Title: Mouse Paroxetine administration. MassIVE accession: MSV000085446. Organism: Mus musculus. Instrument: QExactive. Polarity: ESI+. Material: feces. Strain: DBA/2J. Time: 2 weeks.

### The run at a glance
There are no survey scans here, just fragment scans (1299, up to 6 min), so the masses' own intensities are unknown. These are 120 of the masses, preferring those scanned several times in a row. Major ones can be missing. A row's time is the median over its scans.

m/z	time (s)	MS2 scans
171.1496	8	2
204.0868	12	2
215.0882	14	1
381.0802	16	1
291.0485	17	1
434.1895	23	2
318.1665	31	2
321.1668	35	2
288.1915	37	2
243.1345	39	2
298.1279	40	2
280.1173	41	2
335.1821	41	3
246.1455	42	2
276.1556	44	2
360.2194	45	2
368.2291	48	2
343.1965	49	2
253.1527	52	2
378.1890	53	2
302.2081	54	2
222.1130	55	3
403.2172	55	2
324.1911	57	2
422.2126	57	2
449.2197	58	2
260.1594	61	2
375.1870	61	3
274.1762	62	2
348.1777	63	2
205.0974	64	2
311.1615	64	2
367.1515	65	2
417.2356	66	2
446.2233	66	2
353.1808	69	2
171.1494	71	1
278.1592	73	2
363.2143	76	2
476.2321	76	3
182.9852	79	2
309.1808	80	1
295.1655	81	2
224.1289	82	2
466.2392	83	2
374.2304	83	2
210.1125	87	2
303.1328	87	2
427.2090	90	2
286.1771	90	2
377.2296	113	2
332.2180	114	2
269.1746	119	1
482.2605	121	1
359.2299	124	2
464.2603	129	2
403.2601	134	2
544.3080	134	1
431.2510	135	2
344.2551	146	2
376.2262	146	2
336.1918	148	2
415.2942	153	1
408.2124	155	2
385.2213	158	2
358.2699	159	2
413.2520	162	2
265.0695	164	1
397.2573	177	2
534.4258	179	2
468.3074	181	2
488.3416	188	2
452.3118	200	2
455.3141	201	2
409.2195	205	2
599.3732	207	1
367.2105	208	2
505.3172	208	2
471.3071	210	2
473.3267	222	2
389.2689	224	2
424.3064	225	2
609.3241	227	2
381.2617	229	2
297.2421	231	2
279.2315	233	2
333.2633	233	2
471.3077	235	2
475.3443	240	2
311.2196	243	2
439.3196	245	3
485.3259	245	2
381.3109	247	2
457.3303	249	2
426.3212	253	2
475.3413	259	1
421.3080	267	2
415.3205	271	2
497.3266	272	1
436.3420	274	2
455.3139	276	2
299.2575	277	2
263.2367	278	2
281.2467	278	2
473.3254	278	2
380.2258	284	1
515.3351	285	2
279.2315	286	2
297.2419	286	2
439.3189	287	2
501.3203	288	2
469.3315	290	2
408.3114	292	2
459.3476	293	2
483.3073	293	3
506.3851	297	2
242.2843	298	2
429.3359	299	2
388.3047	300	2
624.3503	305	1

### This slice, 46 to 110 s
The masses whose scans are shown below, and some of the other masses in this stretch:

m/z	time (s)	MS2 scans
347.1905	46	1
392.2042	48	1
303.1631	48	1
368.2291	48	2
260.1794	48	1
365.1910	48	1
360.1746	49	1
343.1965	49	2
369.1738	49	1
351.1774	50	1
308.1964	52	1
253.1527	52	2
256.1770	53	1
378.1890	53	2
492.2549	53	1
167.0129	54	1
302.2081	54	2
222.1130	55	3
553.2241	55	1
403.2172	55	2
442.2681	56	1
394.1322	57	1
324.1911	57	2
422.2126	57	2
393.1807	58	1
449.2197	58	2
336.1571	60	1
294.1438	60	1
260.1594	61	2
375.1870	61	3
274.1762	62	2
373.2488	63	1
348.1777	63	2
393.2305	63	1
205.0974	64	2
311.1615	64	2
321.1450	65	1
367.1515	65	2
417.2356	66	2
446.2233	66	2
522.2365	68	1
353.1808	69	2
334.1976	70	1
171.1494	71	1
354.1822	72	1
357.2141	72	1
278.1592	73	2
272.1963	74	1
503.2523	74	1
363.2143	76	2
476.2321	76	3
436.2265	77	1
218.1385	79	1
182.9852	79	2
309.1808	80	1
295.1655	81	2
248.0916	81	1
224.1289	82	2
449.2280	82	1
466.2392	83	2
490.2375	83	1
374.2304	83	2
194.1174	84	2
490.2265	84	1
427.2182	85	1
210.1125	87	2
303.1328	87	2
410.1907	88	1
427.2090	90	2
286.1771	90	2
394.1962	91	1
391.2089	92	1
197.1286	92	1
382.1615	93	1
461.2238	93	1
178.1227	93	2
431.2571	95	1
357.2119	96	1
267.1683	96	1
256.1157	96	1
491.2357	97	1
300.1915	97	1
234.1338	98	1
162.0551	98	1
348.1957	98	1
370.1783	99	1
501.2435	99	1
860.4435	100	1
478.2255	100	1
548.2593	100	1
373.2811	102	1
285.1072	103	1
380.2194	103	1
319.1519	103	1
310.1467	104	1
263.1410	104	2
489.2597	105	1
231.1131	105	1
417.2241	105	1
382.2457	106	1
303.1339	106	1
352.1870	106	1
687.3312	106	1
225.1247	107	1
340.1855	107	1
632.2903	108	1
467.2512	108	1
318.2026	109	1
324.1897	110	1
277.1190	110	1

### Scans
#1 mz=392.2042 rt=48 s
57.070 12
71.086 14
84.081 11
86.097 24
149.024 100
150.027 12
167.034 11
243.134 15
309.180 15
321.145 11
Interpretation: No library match. No confident formula. Fragments with one fitting formula: 86.097 C5H12N+, 84.081 C5H10N+, 71.086 C5H11+, 57.070 C4H9+.

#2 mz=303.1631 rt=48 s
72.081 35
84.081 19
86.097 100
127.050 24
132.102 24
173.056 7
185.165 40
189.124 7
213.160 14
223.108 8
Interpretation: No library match. No confident formula. Fragments with one fitting formula: 86.097 C5H12N+, 84.081 C5H10N+, 72.081 C4H10N+.

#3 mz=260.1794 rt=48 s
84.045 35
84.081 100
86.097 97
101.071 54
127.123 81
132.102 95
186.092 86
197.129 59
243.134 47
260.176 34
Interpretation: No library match. No confident formula. Fragments with one fitting formula: 127.123 C7H15N2+, 101.071 C4H9N2O+, 86.097 C5H12N+, 84.081 C5H10N+, 84.045 C4H6NO+.

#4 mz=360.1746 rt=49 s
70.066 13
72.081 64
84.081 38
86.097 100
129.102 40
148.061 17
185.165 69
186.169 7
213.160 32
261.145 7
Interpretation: Best ion formula, uncertain: C15H26N3O7+. Estimated probability 0.50.
Peak assignments:
- m/z 70.066 C4H8N+
- m/z 72.081 C4H10N+
- m/z 84.081 C5H10N+
- m/z 86.097 C5H12N+
- m/z 148.061 C5H10NO4+
- m/z 185.165 C10H21N2O+
- m/z 213.160 C11H21N2O2+
- m/z 261.145 C11H21N2O5+

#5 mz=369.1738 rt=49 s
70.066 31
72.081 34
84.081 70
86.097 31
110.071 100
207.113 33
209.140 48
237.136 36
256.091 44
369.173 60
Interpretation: C14H26N4NaO6+; most likely C14H26N4O6 as [M+Na]+. No structure assigned. Another ion of the same compound would help confirm this. Estimated probability 0.75.
Peak assignments:
- m/z 70.066 C4H8N+
- m/z 72.081 C4H10N+
- m/z 84.081 C5H10N+
- m/z 86.097 C5H12N+
- m/z 110.071 C5H8N3+
- m/z 207.113 C11H15N2O2+
- m/z 209.140 C10H17N4O+
- m/z 237.136 C11H17N4O2+
- m/z 256.091 C8H15N3NaO5+
- m/z 369.173 C14H26N4NaO6+ (precursor)

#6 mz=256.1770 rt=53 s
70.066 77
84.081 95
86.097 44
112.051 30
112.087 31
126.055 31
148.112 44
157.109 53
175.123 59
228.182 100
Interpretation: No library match. No confident formula. Mass differences fit CO to 228.182. Fragments with one fitting formula: 148.112 C10H14N+, 86.097 C5H12N+, 84.081 C5H10N+, 70.066 C4H8N+.

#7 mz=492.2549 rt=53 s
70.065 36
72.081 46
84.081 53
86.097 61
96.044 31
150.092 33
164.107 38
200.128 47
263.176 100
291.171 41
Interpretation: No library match. Tentative formulas, best first: C21H38N3O10+ 0.17. Fragments with one fitting formula: 86.097 C5H12N+, 84.081 C5H10N+, 72.081 C4H10N+, 70.065 C4H8N+.

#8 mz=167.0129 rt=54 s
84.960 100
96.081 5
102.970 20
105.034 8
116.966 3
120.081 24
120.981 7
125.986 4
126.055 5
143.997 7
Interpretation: Probably not a sample metabolite as such: calcium adduct ion, CaC5H7N2O2+. Estimated probability 0.86.

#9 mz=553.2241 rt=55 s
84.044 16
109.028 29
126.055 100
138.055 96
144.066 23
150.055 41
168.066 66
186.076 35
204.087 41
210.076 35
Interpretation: C22H37N2O14+; most likely C22H36N2O14 as [M+H]+. No structure assigned. Estimated probability 0.81. Likely class: Organooxygen compounds.
Peak assignments:
- m/z 84.044 C4H6NO+
- m/z 109.028 C6H5O2+
- m/z 126.055 C6H8NO2+
- m/z 138.055 C7H8NO2+
- m/z 144.066 C6H10NO3+
- m/z 150.055 C8H8NO2+
- m/z 168.066 C8H10NO3+
- m/z 186.076 C8H12NO4+
- m/z 204.087 C8H14NO5+
- m/z 210.076 C10H12NO4+
Ranked candidates for C22H36N2O14 [M+H]+:
- COC(=O)C(C)OC1C(NC(C)=O)C(O)OC(COC(C)=O)C1OC1OC(CO)C(O)C(O)C1NC(C)=O (in silico): 0.15
- something else: 0.85

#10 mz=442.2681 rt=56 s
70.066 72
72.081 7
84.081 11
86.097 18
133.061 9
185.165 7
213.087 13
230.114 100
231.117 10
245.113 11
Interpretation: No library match. No confident formula. Fragments with one fitting formula: 86.097 C5H12N+, 84.081 C5H10N+, 72.081 C4H10N+, 70.066 C4H8N+.

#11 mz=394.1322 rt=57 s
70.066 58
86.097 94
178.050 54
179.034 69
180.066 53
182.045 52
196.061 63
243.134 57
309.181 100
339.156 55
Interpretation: C15H24NO11+; most likely C15H23NO11 as [M+H]+. No structure assigned. Estimated probability 0.97.
Peak assignments:
- m/z 70.066 C4H8N+
- m/z 86.097 C5H12N+
- m/z 178.050 C9H8NO3+
- m/z 179.034 C9H7O4+
- m/z 180.066 C9H10NO3+
- m/z 182.045 C8H8NO4+
- m/z 196.061 C9H10NO4+
Ranked candidates for C15H23NO11 [M+H]+:
- CC(=O)NC1C(O)CC(O)(C(=O)O)OC1C(OC(C)=O)C(O)COC(C)=O: 0.23
- CC(=O)NC1C(O)CC(O)(C(=O)O)OC1C(O)C(COC(C)=O)OC(C)=O: 0.06
- CC(=O)OCC(O)C(O)C1OC(O)(C(=O)O)C(C(C)=O)C(OC(C)=O)C1N: 0.04
- CC(=O)NC(C(O)CC(=O)C(=O)O)C(O)C(O)C(COC(C)=O)OC(C)=O: 0.04
- CC(=O)NC(C(O)CC(=O)C(=O)O)C(O)C(OC(C)=O)C(O)COC(C)=O: 0.04
- something else: 0.59

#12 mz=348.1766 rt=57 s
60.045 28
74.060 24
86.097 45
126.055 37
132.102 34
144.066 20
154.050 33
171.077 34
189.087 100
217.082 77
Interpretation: C14H26N3O7+; most likely C14H25N3O7 as [M+H]+. No structure assigned. Estimated probability 0.97.
Peak assignments:
- m/z 60.045 C2H6NO+
- m/z 74.060 C3H8NO+
- m/z 86.097 C5H12N+
- m/z 126.055 C6H8NO2+
- m/z 132.102 C6H14NO2+
- m/z 144.066 C6H10NO3+
- m/z 154.050 C7H8NO3+
- m/z 171.077 C7H11N2O3+
- m/z 189.087 C7H13N2O4+
- m/z 217.082 C8H13N2O5+
Ranked candidates for C14H25N3O7 [M+H]+:
- Ser-Glu-Leu, CC(C)CC(NC(=O)C(CCC(=O)O)NC(=O)C(N)CO)C(=O)O: 0.24
- Ser-Glu-Ile, CCC(C)C(NC(=O)C(CCC(=O)O)NC(=O)C(N)CO)C(=O)O: 0.07
- something else: 0.69

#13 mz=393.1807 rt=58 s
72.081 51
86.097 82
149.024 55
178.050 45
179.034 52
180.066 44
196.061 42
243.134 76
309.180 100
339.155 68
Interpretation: Best ion formula, uncertain: C15H29N4O6S+. The call may need more than this one scan. Estimated probability 0.64.
Peak assignments:
- m/z 72.081 C4H10N+
- m/z 86.097 C5H12N+
- m/z 149.024 C8H5O3+
- m/z 178.050 C9H8NO3+
- m/z 179.034 C9H7O4+
- m/z 180.066 C9H10NO3+
- m/z 196.061 C9H10NO4+
- m/z 243.134 C11H19N2O4+

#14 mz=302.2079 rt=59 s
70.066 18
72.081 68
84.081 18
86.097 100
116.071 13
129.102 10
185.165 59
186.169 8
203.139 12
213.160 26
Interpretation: [M+H]+ of C14H27N3O4; a weak lead is Ile-Val-Ala, CCC(C)C(N)C(=O)NC(C(=O)NC(C)C(=O)O)C(C)C or something close to it. Estimated probability 0.50.
Peak assignments:
- m/z 70.066 C4H8N+
- m/z 72.081 C4H10N+
- m/z 84.081 C5H10N+
- m/z 86.097 C5H12N+
- m/z 116.071 C5H10NO2+
- m/z 185.165 C10H21N2O+
- m/z 203.139 C9H19N2O3+
- m/z 213.160 C11H21N2O2+
Ranked candidates for C14H27N3O4 [M+H]+:
- Ile-Val-Ala, CCC(C)C(N)C(=O)NC(C(=O)NC(C)C(=O)O)C(C)C: 0.24
- Val-Ile-Ala, CCC(C)C(NC(=O)C(N)C(C)C)C(=O)NC(C)C(=O)O: 0.04
- Leu-Val-Ala, CC(C)CC(N)C(=O)NC(C(=O)NC(C)C(=O)O)C(C)C: 0.03
- something else: 0.69

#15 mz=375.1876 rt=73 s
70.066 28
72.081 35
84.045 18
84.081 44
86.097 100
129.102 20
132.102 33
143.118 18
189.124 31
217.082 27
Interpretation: C15H27N4O7+; most likely C15H26N4O7 as [M+H]+. No structure assigned. Estimated probability 0.97.
Peak assignments:
- m/z 70.066 C4H8N+
- m/z 72.081 C4H10N+
- m/z 84.045 C4H6NO+
- m/z 84.081 C5H10N+
- m/z 86.097 C5H12N+
- m/z 132.102 C6H14NO2+
- m/z 143.118 C7H15N2O+
- m/z 189.124 C8H17N2O3+
- m/z 217.082 C8H13N2O5+

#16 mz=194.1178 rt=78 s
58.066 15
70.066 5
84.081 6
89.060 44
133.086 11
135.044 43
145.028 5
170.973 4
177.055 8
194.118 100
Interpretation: Ion formula C11H16NO2+; adduct and structure open. Estimated probability 0.93.
Peak assignments:
- m/z 58.066 C3H8N+
- m/z 70.066 C4H8N+
- m/z 84.081 C5H10N+
- m/z 135.044 C8H7O2+
- m/z 194.118 C11H16NO2+ (precursor)
Ranked candidates for C11H16NO2 [M]+:
- (4-carboxyphenyl)methyl-trimethylazanium, C[N+](C)(C)Cc1ccc(C(=O)O)cc1: 0.10
- something else: 0.90

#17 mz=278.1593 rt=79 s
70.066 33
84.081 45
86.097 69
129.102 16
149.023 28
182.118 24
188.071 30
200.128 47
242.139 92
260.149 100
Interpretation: C12H24NO6+; most likely C12H23NO6 as [M+H]+. No structure assigned. Estimated probability 0.83.
Peak assignments:
- m/z 70.066 C4H8N+
- m/z 84.081 C5H10N+
- m/z 86.097 C5H12N+
- m/z 149.023 C8H5O3+
- m/z 182.118 C10H16NO2+
- m/z 200.128 C10H18NO3+
- m/z 242.139 C12H20NO4+
- m/z 260.149 C12H22NO5+

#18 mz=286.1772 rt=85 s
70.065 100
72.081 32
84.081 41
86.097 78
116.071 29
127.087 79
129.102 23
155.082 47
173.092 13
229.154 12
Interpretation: C13H24N3O4+; most likely C13H23N3O4 as [M+H]+. No structure assigned. Estimated probability 0.97.
Peak assignments:
- m/z 70.065 C4H8N+
- m/z 72.081 C4H10N+
- m/z 84.081 C5H10N+
- m/z 86.097 C5H12N+
- m/z 116.071 C5H10NO2+
- m/z 127.087 C6H11N2O+
- m/z 155.082 C7H11N2O2+
- m/z 173.092 C7H13N2O3+
- m/z 229.154 C11H21N2O3+
Ranked candidates for C13H23N3O4 [M+H]+:
- Gly-Pro-Ile, CCC(C)C(NC(=O)C1CCCN1C(=O)CN)C(=O)O: 0.15
- Gly-Pro-Leu, CC(C)CC(NC(=O)C1CCCN1C(=O)CN)C(=O)O: 0.10
- something else: 0.75

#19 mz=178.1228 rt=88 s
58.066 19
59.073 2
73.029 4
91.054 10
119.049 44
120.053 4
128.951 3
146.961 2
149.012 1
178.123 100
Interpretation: Ion formula C11H16NO+; adduct and structure open. Estimated probability 1.00.
Peak assignments:
- m/z 58.066 C3H8N+
- m/z 91.054 C7H7+
- m/z 119.049 C8H7O+
- m/z 178.123 C11H16NO+ (precursor)
Ranked candidates for C11H16NO [M]+:
- (3-formylphenyl)methyl-trimethylazanium, C[N+](C)(C)Cc1cccc(C=O)c1: 0.18
- (2-formylphenyl)methyl-trimethylazanium, C[N+](C)(C)Cc1ccccc1C=O: 0.18
- trimethyl(phenacyl)azanium, C[N+](C)(C)CC(=O)c1ccccc1: 0.16
- (4-formylphenyl)methyl-trimethylazanium, C[N+](C)(C)Cc1ccc(C=O)cc1: 0.04
- something else: 0.44

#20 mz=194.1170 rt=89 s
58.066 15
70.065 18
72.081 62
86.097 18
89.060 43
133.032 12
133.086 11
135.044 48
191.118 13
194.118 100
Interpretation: Ion formula C11H16NO2+; adduct and structure open. Estimated probability 0.93.
Peak assignments:
- m/z 58.066 C3H8N+
- m/z 70.065 C4H8N+
- m/z 72.081 C4H10N+
- m/z 86.097 C5H12N+
- m/z 135.044 C8H7O2+
- m/z 194.118 C11H16NO2+ (precursor)
Ranked candidates for C11H16NO2 [M]+:
- (4-carboxyphenyl)methyl-trimethylazanium, C[N+](C)(C)Cc1ccc(C(=O)O)cc1: 0.10
- something else: 0.90

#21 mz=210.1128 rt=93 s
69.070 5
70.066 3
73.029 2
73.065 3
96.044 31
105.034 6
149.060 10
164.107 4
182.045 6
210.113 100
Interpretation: Ion formula C11H16NO3+; adduct and structure open. Estimated probability 0.99.
Peak assignments:
- m/z 69.070 C5H9+
- m/z 70.066 C4H8N+
- m/z 73.029 C3H5O2+
- m/z 73.065 C4H9O+
- m/z 96.044 C5H6NO+
- m/z 105.034 C7H5O+
- m/z 149.060 C9H9O2+
- m/z 164.107 C10H14NO+
- m/z 210.113 C11H16NO3+ (precursor)

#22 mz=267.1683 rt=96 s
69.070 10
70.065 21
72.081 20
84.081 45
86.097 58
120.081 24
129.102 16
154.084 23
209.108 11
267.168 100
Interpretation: C12H24N2NaO3+; most likely C12H24N2O3 as [M+Na]+. No structure assigned. Estimated probability 0.92. Likely class: Carboxylic acids and derivatives.
Peak assignments:
- m/z 69.070 C5H9+
- m/z 70.065 C4H8N+
- m/z 72.081 C4H10N+
- m/z 84.081 C5H10N+
- m/z 86.097 C5H12N+
- m/z 154.084 C6H13NNaO2+
- m/z 267.168 C12H24N2NaO3+ (precursor)
Ranked candidates for C12H24N2O3 [M+Na]+:
- Isoleucylisoleucine, CCC(C)C(N)C(=O)NC(C(=O)O)C(C)CC: 0.06
- H-Ile-Leu-OH, CCC(C)C(N)C(=O)NC(CC(C)C)C(=O)O: 0.04
- Leucylleucine, CC(C)CC(N)C(=O)NC(CC(C)C)C(=O)O: 0.04
- something else: 0.86

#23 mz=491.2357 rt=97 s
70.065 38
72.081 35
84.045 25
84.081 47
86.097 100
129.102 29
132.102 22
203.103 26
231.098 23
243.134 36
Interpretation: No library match. No confident formula. Fragments with one fitting formula: 86.097 C5H12N+, 84.081 C5H10N+, 84.045 C4H6NO+, 72.081 C4H10N+, 70.065 C4H8N+.

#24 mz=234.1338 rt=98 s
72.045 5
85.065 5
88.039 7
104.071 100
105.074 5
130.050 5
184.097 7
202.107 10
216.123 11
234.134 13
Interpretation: Tentatively Methyl pantothenate, COC(=O)CCNC(=O)C(O)C(C)(C)CO (C10H19NO5, [M+H]+). Estimated probability 0.65. Likely class: Carboxylic acids and derivatives.
Peak assignments:
- m/z 72.045 C3H6NO+
- m/z 85.065 C5H9O+
- m/z 88.039 C3H6NO2+
- m/z 104.071 C4H10NO2+
- m/z 130.050 C5H8NO3+
- m/z 184.097 C9H14NO3+
- m/z 202.107 C9H16NO4+
- m/z 216.123 C10H18NO4+
- m/z 234.134 C10H20NO5+ (precursor)
Ranked candidates for C10H19NO5 [M+H]+:
- Methyl pantothenate, COC(=O)CCNC(=O)C(O)C(C)(C)CO: 0.65
- something else: 0.35

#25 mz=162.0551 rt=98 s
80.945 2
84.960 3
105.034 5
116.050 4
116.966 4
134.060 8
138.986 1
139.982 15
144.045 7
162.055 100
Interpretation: C9H8NO2+; most likely C9H7NO2 as [M+H]+. No structure assigned. Estimated probability 0.83.
Peak assignments:
- m/z 105.034 C7H5O+
- m/z 116.050 C8H6N+
- m/z 134.060 C8H8NO+
- m/z 144.045 C9H6NO+
- m/z 162.055 C9H8NO2+ (precursor)
Ranked candidates for C9H7NO2 [M+H]+:
- 2,4-Quinolinediol, Oc1cc(O)c2ccccc2n1: 0.13
- 2,3-dihydroisoquinoline-1,4-dione, O=C1CNC(=O)c2ccccc21: 0.04
- quinoline-2,6-diol, Oc1ccc2nc(O)ccc2c1: 0.03
- 1,2-dihydroisoquinoline-3,4-dione, O=C1NCc2ccccc2C1=O: 0.03
- something else: 0.77

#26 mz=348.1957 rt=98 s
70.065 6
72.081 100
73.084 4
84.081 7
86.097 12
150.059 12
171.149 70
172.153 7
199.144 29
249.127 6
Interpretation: [M+H]+ of C15H29N3O4S; a weak lead is Val-Val-Met, CSCCC(NC(=O)C(NC(=O)C(N)C(C)C)C(C)C)C(=O)O or something close to it. Estimated probability 0.55.
Peak assignments:
- m/z 70.065 C4H8N+
- m/z 72.081 C4H10N+
- m/z 84.081 C5H10N+
- m/z 86.097 C5H12N+
- m/z 150.059 C5H12NO2S+
- m/z 171.149 C9H19N2O+
- m/z 199.144 C10H19N2O2+
- m/z 249.127 C10H21N2O3S+

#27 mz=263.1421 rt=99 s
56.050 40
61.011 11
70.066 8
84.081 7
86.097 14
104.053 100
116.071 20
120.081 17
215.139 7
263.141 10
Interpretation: Ion formula C11H23N2O3S+; adduct and structure open. Estimated probability 1.00. Likely class: Carboxylic acids and derivatives.
Peak assignments:
- m/z 56.050 C3H6N+
- m/z 61.011 C2H5S+
- m/z 70.066 C4H8N+
- m/z 84.081 C5H10N+
- m/z 86.097 C5H12N+
- m/z 104.053 C4H10NS+
- m/z 116.071 C5H10NO2+
- m/z 215.139 C10H19N2O3+
- m/z 263.141 C11H23N2O3S+ (precursor)

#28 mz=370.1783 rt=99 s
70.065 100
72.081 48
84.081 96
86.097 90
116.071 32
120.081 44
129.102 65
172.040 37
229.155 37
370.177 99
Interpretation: Comes out with scan 26, and together they fit one molecule, C15H29N3O4S, as [M+H]+ there and [M+Na]+ here. Going by this scan only: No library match. No confident formula. Fragments with one fitting formula: 116.071 C5H10NO2+, 86.097 C5H12N+, 84.081 C5H10N+, 72.081 C4H10N+, 70.065 C4H8N+.

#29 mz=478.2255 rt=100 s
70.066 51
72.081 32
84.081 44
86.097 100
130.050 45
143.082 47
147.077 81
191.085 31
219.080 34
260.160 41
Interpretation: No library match. No confident formula. Fragments with one fitting formula: 130.050 C5H8NO3+, 86.097 C5H12N+, 84.081 C5H10N+, 72.081 C4H10N+, 70.066 C4H8N+.

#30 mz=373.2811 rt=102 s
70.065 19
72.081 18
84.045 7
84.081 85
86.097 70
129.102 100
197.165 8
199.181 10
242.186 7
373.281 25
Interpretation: [M+H]+ of C18H36N4O4; a weak lead is Lys-Ile-Leu, CCC(C)C(NC(=O)C(N)CCCCN)C(=O)NC(CC(C)C)C(=O)O or something close to it. Estimated probability 0.52. Likely class: Polypeptides.
Peak assignments:
- m/z 70.065 C4H8N+
- m/z 72.081 C4H10N+
- m/z 84.045 C4H6NO+
- m/z 84.081 C5H10N+
- m/z 86.097 C5H12N+
- m/z 197.165 C11H21N2O+
- m/z 199.181 C11H23N2O+
- m/z 242.186 C12H24N3O2+
- m/z 373.281 C18H37N4O4+ (precursor)

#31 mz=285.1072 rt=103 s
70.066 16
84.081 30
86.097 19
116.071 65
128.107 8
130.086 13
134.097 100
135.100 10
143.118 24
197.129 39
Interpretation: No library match. Tentative formulas, best first: C12H17N2O6+ 0.77. The first would be C12H16N2O6 as [M+H]+. If C12H17N2O6+: assigned ions: 197.129 C10H17N2O2+, 134.097 C9H12N+, 128.107 C7H14NO+, 116.071 C5H10NO2+, 86.097 C5H12N+, 84.081 C5H10N+, 70.066 C4H8N+.

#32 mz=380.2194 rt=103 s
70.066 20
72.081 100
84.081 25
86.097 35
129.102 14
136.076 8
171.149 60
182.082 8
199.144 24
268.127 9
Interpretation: [M+H]+ of C19H29N3O5; a weak lead is Val-Val-Tyr, CC(C)C(N)C(=O)NC(C(=O)NC(Cc1ccc(O)cc1)C(=O)O)C(C)C or something close to it. Estimated probability 0.56. Likely class: Polypeptides.
Peak assignments:
- m/z 70.066 C4H8N+
- m/z 72.081 C4H10N+
- m/z 84.081 C5H10N+
- m/z 86.097 C5H12N+
- m/z 136.076 C8H10NO+
- m/z 171.149 C9H19N2O+
- m/z 182.082 C9H12NO3+
- m/z 199.144 C10H19N2O2+

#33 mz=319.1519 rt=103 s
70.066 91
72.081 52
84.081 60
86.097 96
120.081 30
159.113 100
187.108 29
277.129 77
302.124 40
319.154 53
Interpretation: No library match. Tentative formulas, best first: C13H23N2O7+ 0.41; C14H27N2O2S2+ 0.12. Mass differences fit NH3 to 302.124. Fragments with one fitting formula: 86.097 C5H12N+, 84.081 C5H10N+, 72.081 C4H10N+, 70.066 C4H8N+.

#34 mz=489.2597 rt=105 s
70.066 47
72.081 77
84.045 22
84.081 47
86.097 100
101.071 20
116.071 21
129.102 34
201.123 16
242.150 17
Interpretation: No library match. Tentative formulas, best first: C26H37N2O7+ 0.28. Fragments with one fitting formula: 116.071 C5H10NO2+, 101.071 C4H9N2O+, 86.097 C5H12N+, 84.081 C5H10N+, 84.045 C4H6NO+, 72.081 C4H10N+, 70.066 C4H8N+.

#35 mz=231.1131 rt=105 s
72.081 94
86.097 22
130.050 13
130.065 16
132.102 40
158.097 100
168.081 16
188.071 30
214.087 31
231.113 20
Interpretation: Likely Tetrahydroharman-3-carboxylic acid, CC1NC(C(=O)O)Cc2c1[nH]c1ccccc21 (C13H14N2O2, [M+H]+). Estimated probability 0.89. Likely class: Harmala alkaloids.
Peak assignments:
- m/z 72.081 C4H10N+
- m/z 130.065 C9H8N+ indolylmethyl (quinolinium)
- m/z 158.097 C11H12N+
- m/z 168.081 C12H10N+
- m/z 188.071 C11H10NO2+
- m/z 214.087 C13H12NO2+
- m/z 231.113 C13H15N2O2+ (precursor)
Ranked candidates for C13H14N2O2 [M+H]+:
- Tetrahydroharman-3-carboxylic acid, CC1NC(C(=O)O)Cc2c1[nH]c1ccccc21: 0.89
- something else: 0.11

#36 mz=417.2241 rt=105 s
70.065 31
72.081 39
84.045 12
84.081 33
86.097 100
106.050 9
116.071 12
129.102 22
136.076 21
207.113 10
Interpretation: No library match. Tentative formulas, best first: C19H33N2O8+ 0.10. Fragments with one fitting formula: 116.071 C5H10NO2+, 106.050 C3H8NO3+, 86.097 C5H12N+, 84.081 C5H10N+, 84.045 C4H6NO+, 72.081 C4H10N+, 70.065 C4H8N+.

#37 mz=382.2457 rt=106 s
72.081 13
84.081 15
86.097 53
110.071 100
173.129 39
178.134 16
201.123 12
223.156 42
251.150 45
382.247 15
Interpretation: [M+H]+ of C18H31N5O4; a weak lead is CCC(C)C(NC(=O)C(Cc1cnc[nH]1)NC(=O)C(N)CC(C)C)C(=O)O or something close to it. Estimated probability 0.52. Likely class: Polypeptides.
Peak assignments:
- m/z 72.081 C4H10N+
- m/z 84.081 C5H10N+
- m/z 86.097 C5H12N+
- m/z 110.071 C5H8N3+
- m/z 173.129 C8H17N2O2+
- m/z 178.134 C10H16N3+
- m/z 201.123 C9H17N2O3+
- m/z 223.156 C11H19N4O+
- m/z 251.150 C12H19N4O2+
- m/z 382.247 C18H32N5O4+ (precursor)

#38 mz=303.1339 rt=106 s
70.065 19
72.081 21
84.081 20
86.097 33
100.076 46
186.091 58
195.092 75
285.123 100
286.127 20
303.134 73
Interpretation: Best ion formula, uncertain: C16H19N2O4+. Estimated probability 0.53.
Peak assignments:
- m/z 70.065 C4H8N+
- m/z 72.081 C4H10N+
- m/z 84.081 C5H10N+
- m/z 86.097 C5H12N+
- m/z 100.076 C5H10NO+
- m/z 186.091 C12H12NO+
- m/z 195.092 C13H11N2+
- m/z 285.123 C16H17N2O3+
- m/z 303.134 C16H19N2O4+ (precursor)

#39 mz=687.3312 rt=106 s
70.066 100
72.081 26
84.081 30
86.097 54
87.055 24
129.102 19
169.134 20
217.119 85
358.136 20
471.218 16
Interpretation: C28H47N8O12+; most likely C28H46N8O12 as [M+H]+. No structure assigned. Estimated probability 0.86. Likely class: Polypeptides.
Peak assignments:
- m/z 70.066 C4H8N+
- m/z 72.081 C4H10N+
- m/z 84.081 C5H10N+
- m/z 86.097 C5H12N+
- m/z 87.055 C3H7N2O+
- m/z 169.134 C9H17N2O+

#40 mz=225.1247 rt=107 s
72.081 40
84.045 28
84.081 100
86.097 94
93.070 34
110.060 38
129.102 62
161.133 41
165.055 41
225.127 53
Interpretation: Best ion formula, uncertain: C11H17N2O3+. Estimated probability 0.69.
Peak assignments:
- m/z 72.081 C4H10N+
- m/z 84.045 C4H6NO+
- m/z 84.081 C5H10N+
- m/z 86.097 C5H12N+
- m/z 93.070 C7H9+
- m/z 110.060 C6H8NO+
- m/z 165.055 C9H9O3+

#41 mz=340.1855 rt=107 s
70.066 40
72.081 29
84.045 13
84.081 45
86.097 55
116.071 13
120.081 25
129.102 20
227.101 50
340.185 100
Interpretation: C14H27N3NaO5+; most likely C14H27N3O5 as [M+Na]+. No structure assigned. Estimated probability 0.72.
Peak assignments:
- m/z 70.066 C4H8N+
- m/z 72.081 C4H10N+
- m/z 84.045 C4H6NO+
- m/z 84.081 C5H10N+
- m/z 86.097 C5H12N+
- m/z 116.071 C5H10NO2+
- m/z 227.101 C8H16N2NaO4+
- m/z 340.185 C14H27N3NaO5+ (precursor)

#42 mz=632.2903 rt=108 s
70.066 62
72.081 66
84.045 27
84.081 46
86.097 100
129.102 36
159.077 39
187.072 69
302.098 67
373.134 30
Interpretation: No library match. No confident formula. Fragments with one fitting formula: 86.097 C5H12N+, 84.081 C5H10N+, 84.045 C4H6NO+, 72.081 C4H10N+, 70.066 C4H8N+.

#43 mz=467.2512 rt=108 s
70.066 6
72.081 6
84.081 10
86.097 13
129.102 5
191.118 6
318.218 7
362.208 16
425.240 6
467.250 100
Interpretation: Best ion formula, uncertain: C22H35N4O7+. Estimated probability 0.74.
Peak assignments:
- m/z 70.066 C4H8N+
- m/z 72.081 C4H10N+
- m/z 84.081 C5H10N+
- m/z 86.097 C5H12N+
- m/z 191.118 C11H15N2O+
- m/z 318.218 C18H28N3O2+
- m/z 362.208 C19H28N3O4+
- m/z 425.240 C20H33N4O6+
- m/z 467.250 C22H35N4O7+ (precursor)

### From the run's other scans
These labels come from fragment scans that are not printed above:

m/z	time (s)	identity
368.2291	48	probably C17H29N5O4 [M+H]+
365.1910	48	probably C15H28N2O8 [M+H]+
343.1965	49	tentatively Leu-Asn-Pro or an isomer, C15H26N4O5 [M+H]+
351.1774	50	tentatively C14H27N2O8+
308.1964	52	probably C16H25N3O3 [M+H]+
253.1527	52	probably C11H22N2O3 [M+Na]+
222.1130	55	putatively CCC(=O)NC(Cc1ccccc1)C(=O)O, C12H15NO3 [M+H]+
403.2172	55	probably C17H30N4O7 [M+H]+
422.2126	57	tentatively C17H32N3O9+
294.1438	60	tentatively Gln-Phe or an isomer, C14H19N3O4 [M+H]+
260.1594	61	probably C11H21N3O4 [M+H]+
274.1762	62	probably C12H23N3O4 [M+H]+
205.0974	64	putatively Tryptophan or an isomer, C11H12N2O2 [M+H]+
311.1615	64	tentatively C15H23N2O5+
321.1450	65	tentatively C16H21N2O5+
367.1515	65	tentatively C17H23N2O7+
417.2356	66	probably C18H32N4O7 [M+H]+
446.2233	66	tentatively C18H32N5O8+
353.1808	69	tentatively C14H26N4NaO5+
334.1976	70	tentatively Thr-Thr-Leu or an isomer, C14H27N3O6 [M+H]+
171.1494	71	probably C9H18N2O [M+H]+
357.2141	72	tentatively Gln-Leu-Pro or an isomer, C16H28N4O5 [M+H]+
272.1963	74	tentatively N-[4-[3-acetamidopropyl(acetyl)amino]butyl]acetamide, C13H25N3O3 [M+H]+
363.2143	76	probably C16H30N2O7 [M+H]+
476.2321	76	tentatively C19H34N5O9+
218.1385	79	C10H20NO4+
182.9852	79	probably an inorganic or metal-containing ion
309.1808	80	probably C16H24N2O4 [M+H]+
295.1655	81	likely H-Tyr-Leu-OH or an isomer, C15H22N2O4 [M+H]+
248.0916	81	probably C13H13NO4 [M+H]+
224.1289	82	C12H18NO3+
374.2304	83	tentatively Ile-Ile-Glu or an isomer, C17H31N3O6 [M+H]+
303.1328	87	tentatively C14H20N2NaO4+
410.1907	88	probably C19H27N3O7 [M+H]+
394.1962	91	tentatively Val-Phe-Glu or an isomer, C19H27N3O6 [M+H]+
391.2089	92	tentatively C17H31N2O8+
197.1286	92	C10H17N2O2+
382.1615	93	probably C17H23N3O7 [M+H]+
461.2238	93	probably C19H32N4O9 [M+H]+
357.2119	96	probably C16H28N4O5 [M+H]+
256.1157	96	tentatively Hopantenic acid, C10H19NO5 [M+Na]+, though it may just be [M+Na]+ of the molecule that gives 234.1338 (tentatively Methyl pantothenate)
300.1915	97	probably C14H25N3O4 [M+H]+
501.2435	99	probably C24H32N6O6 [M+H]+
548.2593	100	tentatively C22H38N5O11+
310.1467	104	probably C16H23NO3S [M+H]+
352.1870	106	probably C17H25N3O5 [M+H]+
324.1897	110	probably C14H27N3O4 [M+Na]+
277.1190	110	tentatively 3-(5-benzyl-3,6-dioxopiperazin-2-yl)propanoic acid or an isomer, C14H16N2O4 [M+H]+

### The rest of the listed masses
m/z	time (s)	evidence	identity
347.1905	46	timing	probably [M+H]+ of the molecule that gives 369.1738 (C14H26N4O6)
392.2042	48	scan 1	unknown
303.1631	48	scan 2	unknown
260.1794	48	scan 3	unknown
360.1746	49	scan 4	tentatively C15H26N3O7+
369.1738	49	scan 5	probably C14H26N4O6 [M+Na]+
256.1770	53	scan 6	unknown
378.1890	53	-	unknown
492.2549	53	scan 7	unknown
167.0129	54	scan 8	probably a calcium adduct ion
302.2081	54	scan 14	tentatively Ile-Val-Ala or an isomer, C14H27N3O4 [M+H]+
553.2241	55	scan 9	probably C22H36N2O14 [M+H]+
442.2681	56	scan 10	unknown
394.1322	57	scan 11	probably C15H23NO11 [M+H]+
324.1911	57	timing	probably [M+Na]+ of the molecule that gives 302.2081 (tentatively Ile-Val-Ala or an isomer)
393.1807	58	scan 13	tentatively C15H29N4O6S+
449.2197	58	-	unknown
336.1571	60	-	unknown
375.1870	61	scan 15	probably C15H26N4O7 [M+H]+
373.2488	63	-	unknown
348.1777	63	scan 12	probably C14H25N3O7 [M+H]+
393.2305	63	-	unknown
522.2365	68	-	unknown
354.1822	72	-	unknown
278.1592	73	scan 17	probably C12H23NO6 [M+H]+
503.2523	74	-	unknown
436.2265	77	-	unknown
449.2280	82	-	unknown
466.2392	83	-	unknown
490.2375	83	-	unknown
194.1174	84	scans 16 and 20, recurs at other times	C11H16NO2+ (perhaps background, or a peak's tail)
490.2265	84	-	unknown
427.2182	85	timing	probably [M+NH4]+ of the molecule that gives 410.1907 (C19H27N3O7)
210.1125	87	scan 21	C11H16NO3+
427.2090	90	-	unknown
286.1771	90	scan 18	probably C13H23N3O4 [M+H]+
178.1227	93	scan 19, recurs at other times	C11H16NO+ (perhaps background, or a peak's tail)
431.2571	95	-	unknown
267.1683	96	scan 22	probably C12H24N2O3 [M+Na]+
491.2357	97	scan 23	unknown
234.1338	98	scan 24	tentatively Methyl pantothenate, C10H19NO5 [M+H]+
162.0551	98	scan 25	probably C9H7NO2 [M+H]+
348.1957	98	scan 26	tentatively Val-Val-Met or an isomer, C15H29N3O4S [M+H]+
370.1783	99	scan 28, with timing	probably [M+Na]+ of the molecule that gives 348.1957 (tentatively Val-Val-Met or an isomer)
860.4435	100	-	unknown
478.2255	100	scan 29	unknown
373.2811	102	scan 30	tentatively Lys-Ile-Leu or an isomer, C18H36N4O4 [M+H]+
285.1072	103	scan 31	unknown
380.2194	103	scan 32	tentatively Val-Val-Tyr or an isomer, C19H29N3O5 [M+H]+
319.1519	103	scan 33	unknown
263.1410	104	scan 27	C11H23N2O3S+
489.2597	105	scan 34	unknown
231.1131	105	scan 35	likely Tetrahydroharman-3-carboxylic acid, C13H14N2O2 [M+H]+
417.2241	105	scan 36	unknown
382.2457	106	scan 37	tentatively CCC(C)C(NC(=O)C(Cc1cnc[nH]1)NC(=O)C(N)CC(C)C)C(=O)O or an isomer, C18H31N5O4 [M+H]+
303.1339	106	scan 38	tentatively C16H19N2O4+
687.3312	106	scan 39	probably C28H46N8O12 [M+H]+
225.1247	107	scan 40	tentatively C11H17N2O3+
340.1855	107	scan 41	probably C14H27N3O5 [M+Na]+
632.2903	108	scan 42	unknown
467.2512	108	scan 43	tentatively C22H35N4O7+
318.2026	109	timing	probably [M+H]+ of the molecule that gives 340.1855 (C14H27N3O5)

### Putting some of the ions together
- At 49 s, 2 masses probably come from one molecule, C14H26N4O6: 369.1738 [M+Na]+ and 347.1905 [M+H]+.
- At 54 s, 2 masses probably come from one molecule, tentatively Ile-Val-Ala or an isomer (C14H27N3O4): 302.2081 [M+H]+ and 324.1911 [M+Na]+.
- At 88 s, 2 masses probably come from one molecule, C19H27N3O7: 410.1907 [M+H]+ and 427.2182 [M+NH4]+.
- At 98 s, 2 masses probably come from one molecule, tentatively Val-Val-Met or an isomer (C15H29N3O4S): 348.1957 [M+H]+ and 370.1783 [M+Na]+.
- At 107 s, 2 masses probably come from one molecule, C14H27N3O5: 340.1855 [M+Na]+ and 318.2026 [M+H]+.